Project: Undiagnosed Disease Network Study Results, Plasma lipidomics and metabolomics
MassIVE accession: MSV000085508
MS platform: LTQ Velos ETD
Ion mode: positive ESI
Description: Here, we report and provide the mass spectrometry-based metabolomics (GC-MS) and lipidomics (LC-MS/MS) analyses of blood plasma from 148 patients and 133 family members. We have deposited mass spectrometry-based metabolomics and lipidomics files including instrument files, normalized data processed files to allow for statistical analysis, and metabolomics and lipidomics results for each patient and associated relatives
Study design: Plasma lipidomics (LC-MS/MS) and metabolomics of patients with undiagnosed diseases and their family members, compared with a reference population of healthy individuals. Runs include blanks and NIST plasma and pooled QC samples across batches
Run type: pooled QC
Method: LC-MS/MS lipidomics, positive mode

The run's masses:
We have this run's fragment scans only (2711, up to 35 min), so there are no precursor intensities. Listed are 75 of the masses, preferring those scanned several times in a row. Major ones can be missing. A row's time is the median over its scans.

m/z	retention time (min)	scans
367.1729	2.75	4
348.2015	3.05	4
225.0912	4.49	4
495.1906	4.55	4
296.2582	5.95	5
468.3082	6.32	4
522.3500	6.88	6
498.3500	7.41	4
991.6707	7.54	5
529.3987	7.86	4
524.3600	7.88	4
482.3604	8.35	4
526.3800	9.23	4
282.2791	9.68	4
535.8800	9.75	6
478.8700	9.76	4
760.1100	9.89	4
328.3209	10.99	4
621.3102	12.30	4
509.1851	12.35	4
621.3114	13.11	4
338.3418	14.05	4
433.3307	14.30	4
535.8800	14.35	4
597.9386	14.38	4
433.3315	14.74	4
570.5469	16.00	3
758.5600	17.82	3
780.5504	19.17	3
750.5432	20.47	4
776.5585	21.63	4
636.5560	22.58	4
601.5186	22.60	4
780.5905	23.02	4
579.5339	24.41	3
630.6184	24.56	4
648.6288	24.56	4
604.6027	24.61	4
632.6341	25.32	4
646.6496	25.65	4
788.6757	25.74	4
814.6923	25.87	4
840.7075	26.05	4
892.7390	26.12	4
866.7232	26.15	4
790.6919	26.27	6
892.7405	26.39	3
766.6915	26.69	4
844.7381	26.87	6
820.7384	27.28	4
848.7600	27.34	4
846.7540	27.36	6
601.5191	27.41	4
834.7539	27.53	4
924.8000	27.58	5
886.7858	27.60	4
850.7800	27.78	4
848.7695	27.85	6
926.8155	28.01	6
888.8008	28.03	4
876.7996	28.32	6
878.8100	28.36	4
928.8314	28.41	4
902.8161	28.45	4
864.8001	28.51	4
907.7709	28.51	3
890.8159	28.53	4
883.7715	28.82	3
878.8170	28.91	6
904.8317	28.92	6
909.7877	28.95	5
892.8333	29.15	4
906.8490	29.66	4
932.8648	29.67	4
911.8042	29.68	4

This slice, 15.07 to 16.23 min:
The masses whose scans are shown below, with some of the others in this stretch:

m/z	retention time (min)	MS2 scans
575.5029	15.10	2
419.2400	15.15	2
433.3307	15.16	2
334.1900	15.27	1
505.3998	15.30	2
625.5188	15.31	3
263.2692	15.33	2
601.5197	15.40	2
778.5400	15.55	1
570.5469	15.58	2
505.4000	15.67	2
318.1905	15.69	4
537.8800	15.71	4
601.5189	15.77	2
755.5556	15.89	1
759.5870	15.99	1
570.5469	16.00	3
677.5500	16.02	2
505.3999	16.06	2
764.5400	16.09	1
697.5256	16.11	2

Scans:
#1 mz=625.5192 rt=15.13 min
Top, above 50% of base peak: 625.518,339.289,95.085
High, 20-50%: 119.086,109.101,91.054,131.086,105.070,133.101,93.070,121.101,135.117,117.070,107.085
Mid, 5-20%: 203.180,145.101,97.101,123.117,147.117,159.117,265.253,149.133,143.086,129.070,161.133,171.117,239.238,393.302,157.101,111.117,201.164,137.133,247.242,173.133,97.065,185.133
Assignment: C41H69O4+; most likely C41H70O5 as [M+H-H2O]+. No structure assigned. Estimated probability 0.98. Likely class: Glycerolipids.
Peak formulas, by exact mass:
  91.054: C7H7+
  93.070: C7H9+
  95.085: C7H11+
  97.065: C6H9O+
  97.101: C7H13+
  105.070: C8H9+
  107.085: C8H11+
  109.101: C8H13+
  111.117: C8H15+
  117.070: C9H9+
  119.086: C9H11+
  121.101: C9H13+
  123.117: C9H15+
  129.070: C10H9+
  131.086: C10H11+
  133.101: C10H13+
  135.117: C10H15+
  137.133: C10H17+
  143.086: C11H11+
  145.101: C11H13+
  147.117: C11H15+
  149.133: C11H17+
  157.101: C12H13+
  159.117: C12H15+
  161.133: C12H17+
  171.117: C13H15+
  173.133: C13H17+
  185.133: C14H17+
  201.164: C15H21+
  203.180: C15H23+
  239.238: C16H31O+
  247.242: C18H31+
  265.253: C18H33O+
  339.289: C21H39O3+
  393.302: C24H41O4+
  625.518: precursor

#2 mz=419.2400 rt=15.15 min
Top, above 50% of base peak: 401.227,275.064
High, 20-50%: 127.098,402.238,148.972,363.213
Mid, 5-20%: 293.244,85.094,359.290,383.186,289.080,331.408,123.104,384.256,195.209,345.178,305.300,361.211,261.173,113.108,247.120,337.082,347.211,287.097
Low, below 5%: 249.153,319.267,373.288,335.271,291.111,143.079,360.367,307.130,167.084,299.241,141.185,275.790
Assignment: Fragments with one fitting formula: 127.098 C5H11N4+, 113.108 C6H13N2+.

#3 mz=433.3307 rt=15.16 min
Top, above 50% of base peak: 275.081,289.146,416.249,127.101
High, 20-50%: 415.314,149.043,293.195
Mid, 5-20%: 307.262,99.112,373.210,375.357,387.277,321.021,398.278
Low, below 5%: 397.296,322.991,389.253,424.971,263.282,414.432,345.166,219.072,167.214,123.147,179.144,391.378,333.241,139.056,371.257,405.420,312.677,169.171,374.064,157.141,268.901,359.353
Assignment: Ion formula probably C27H45O4+. Much of the strong signal is not assigned to this ion.

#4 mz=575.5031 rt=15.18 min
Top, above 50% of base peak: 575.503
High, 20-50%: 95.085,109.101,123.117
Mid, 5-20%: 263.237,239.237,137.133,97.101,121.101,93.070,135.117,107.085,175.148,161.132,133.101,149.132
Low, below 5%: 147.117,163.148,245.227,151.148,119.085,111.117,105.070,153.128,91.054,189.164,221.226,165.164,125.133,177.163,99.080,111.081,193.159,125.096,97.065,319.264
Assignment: The ion is C37H67O4+. Estimated probability 0.99. Likely class: Glycerolipids.
Peak formulas, by exact mass:
  91.054: C7H7+
  93.070: C7H9+
  95.085: C7H11+
  97.101: C7H13+
  105.070: C8H9+
  107.085: C8H11+
  109.101: C8H13+
  111.117: C8H15+
  119.085: C9H11+
  121.101: C9H13+
  123.117: C9H15+
  133.101: C10H13+
  135.117: C10H15+
  137.133: C10H17+
  147.117: C11H15+
  149.132: C11H17+
  151.148: C11H19+
  153.128: C10H17O+
  161.132: C12H17+
  163.148: C12H19+
  165.164: C12H21+
  175.148: C13H19+
  189.164: C14H21+
  221.226: C16H29+
  239.237: C16H31O+
  245.227: C18H29+
  263.237: C18H31O+
  575.503: precursor

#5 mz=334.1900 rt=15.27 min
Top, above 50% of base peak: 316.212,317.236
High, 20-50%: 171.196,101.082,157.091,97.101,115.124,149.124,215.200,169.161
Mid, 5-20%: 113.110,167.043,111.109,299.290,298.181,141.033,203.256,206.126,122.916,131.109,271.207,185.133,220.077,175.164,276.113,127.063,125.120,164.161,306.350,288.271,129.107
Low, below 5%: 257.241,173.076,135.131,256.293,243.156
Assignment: Fragments with one fitting formula: 101.082 C3H9N4+, 97.101 C7H13+.

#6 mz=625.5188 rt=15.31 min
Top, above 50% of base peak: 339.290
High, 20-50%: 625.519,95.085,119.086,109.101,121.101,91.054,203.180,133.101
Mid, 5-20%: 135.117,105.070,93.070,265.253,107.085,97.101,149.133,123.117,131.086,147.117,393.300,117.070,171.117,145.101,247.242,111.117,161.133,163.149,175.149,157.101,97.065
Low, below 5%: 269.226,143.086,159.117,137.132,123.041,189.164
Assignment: C41H69O4+; most likely C41H70O5 as [M+H-H2O]+. No structure assigned. Estimated probability 0.98. Likely class: Glycerolipids.
Peak formulas, by exact mass:
  91.054: C7H7+
  93.070: C7H9+
  95.085: C7H11+
  97.065: C6H9O+
  97.101: C7H13+
  105.070: C8H9+
  107.085: C8H11+
  109.101: C8H13+
  111.117: C8H15+
  117.070: C9H9+
  119.086: C9H11+
  121.101: C9H13+
  123.117: C9H15+
  131.086: C10H11+
  133.101: C10H13+
  135.117: C10H15+
  137.132: C10H17+
  143.086: C11H11+
  145.101: C11H13+
  147.117: C11H15+
  149.133: C11H17+
  157.101: C12H13+
  159.117: C12H15+
  161.133: C12H17+
  163.149: C12H19+
  171.117: C13H15+
  175.149: C13H19+
  203.180: C15H23+
  247.242: C18H31+
  265.253: C18H33O+
  269.226: C20H29+
  339.290: C21H39O3+
  393.300: C24H41O4+
  625.519: precursor

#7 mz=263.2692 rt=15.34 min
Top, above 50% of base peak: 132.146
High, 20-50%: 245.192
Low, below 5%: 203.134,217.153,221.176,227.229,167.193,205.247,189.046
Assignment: Ion formula probably C14H35N2O2+. A better scan would help confirm this. Much of the strong signal is not assigned to this ion.

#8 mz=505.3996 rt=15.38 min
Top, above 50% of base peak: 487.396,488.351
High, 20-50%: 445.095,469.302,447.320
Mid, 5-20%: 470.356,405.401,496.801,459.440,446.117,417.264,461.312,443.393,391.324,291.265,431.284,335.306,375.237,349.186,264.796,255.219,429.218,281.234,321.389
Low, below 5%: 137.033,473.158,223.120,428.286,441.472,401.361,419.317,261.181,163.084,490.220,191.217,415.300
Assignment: Ion formula probably C30H53N2O4+.

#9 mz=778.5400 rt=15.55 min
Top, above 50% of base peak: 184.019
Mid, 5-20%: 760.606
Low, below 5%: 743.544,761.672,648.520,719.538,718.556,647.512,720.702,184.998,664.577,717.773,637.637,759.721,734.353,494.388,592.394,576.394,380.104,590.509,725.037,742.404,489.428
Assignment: Ion formula probably C44H77NO8P+. A better scan would help confirm this. Much of the strong signal is not assigned to this ion.

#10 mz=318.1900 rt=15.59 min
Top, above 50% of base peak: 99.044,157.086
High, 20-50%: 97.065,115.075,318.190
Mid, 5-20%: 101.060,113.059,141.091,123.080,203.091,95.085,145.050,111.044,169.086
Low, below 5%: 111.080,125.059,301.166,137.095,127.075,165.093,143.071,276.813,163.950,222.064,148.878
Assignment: C15H28NO6+; most likely C15H24O6 as [M+NH4]+. No structure assigned. Estimated probability 0.93.
Peak formulas, by exact mass:
  95.085: C7H11+
  97.065: C6H9O+
  99.044: C5H7O2+
  101.060: C5H9O2+
  111.044: C6H7O2+
  111.080: C7H11O+
  113.059: C6H9O2+
  115.075: C6H11O2+
  123.080: C8H11O+
  125.059: C7H9O2+
  141.091: C8H13O2+
  145.050: C6H9O4+
  157.086: C8H13O3+
  169.086: C9H13O3+
  203.091: C9H15O5+
  318.190: precursor

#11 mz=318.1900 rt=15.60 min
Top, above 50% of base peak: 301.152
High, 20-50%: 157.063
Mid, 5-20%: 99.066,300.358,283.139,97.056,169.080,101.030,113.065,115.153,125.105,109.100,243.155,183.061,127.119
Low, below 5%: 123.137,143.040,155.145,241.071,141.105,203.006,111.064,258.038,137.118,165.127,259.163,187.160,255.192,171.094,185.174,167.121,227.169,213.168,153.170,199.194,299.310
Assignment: The ion is C15H28NO6+. A better scan would help confirm this.

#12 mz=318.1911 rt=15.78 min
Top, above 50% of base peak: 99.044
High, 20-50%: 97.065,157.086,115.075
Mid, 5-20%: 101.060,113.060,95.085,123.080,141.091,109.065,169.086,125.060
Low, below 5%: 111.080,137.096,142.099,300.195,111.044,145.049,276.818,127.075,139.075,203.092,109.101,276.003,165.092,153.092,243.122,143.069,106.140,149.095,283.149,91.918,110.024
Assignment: C15H28NO6+; most likely C15H24O6 as [M+NH4]+. No structure assigned. Estimated probability 0.93.
Peak formulas, by exact mass:
  95.085: C7H11+
  97.065: C6H9O+
  99.044: C5H7O2+
  101.060: C5H9O2+
  109.065: C7H9O+
  111.080: C7H11O+
  113.060: C6H9O2+
  115.075: C6H11O2+
  123.080: C8H11O+
  125.060: C7H9O2+
  141.091: C8H13O2+
  157.086: C8H13O3+
  169.086: C9H13O3+

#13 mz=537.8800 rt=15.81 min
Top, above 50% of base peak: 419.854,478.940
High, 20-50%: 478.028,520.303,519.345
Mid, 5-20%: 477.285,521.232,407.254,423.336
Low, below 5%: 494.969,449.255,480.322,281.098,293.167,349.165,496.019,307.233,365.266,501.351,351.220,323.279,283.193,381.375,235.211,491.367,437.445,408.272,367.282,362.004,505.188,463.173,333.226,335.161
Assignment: Reads as inorganic or metal-containing ion. A better scan would help confirm this. Estimated probability 0.78.

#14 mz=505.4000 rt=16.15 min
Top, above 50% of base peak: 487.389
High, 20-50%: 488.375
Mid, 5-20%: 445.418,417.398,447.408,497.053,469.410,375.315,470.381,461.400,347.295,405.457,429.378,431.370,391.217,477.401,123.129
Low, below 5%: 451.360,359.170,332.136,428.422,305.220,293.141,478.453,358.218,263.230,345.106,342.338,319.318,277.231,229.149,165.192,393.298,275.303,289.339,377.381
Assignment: The ion is C30H53N2O4+. Estimated probability 0.94.
Peak formulas, by exact mass:
  347.295: C23H39O2+
  417.398: C28H51NO+•
  447.408: C29H53NO2+•
  487.389: C30H51N2O3+
  488.375: C30H50NO4+

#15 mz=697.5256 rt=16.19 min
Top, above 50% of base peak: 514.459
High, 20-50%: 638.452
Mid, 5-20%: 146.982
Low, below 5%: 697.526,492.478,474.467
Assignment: [M+Na]+ of SM 32:1;O2, C37H75N2O6P. Estimated probability 0.97.
Peak formulas, by exact mass:
  146.982: C2H5NaO4P+
  514.459: C32H61NNaO2+
  638.452: C34H66NNaO6P+
  697.526: precursor

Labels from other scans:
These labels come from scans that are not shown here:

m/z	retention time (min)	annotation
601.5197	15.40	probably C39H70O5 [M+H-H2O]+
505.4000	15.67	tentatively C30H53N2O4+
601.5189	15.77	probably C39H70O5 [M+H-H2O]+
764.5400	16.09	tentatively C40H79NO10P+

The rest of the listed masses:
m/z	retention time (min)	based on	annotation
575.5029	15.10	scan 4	C37H67O4+
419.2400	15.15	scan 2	unknown
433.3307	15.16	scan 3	tentatively C27H45O4+ (the spectrum may be mixed)
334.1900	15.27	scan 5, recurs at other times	unknown (perhaps background, or a peak's tail)
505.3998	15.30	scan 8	tentatively C30H53N2O4+
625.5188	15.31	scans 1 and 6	probably C41H70O5 [M+H-H2O]+
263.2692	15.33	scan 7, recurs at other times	tentatively C14H35N2O2+ (the spectrum may be mixed) (perhaps background, or a peak's tail)
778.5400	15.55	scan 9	tentatively C44H77NO8P+ (the spectrum may be mixed)
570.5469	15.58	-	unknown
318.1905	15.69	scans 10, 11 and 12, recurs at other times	probably C15H24O6 [M+NH4]+ (perhaps background, or a peak's tail)
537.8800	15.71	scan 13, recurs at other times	probably an inorganic or metal-containing ion (perhaps background, or a peak's tail)
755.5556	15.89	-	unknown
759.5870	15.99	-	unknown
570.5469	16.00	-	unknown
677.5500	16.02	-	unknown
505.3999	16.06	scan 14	C30H53N2O4+
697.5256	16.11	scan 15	SM 32:1;O2, C37H75N2O6P [M+Na]+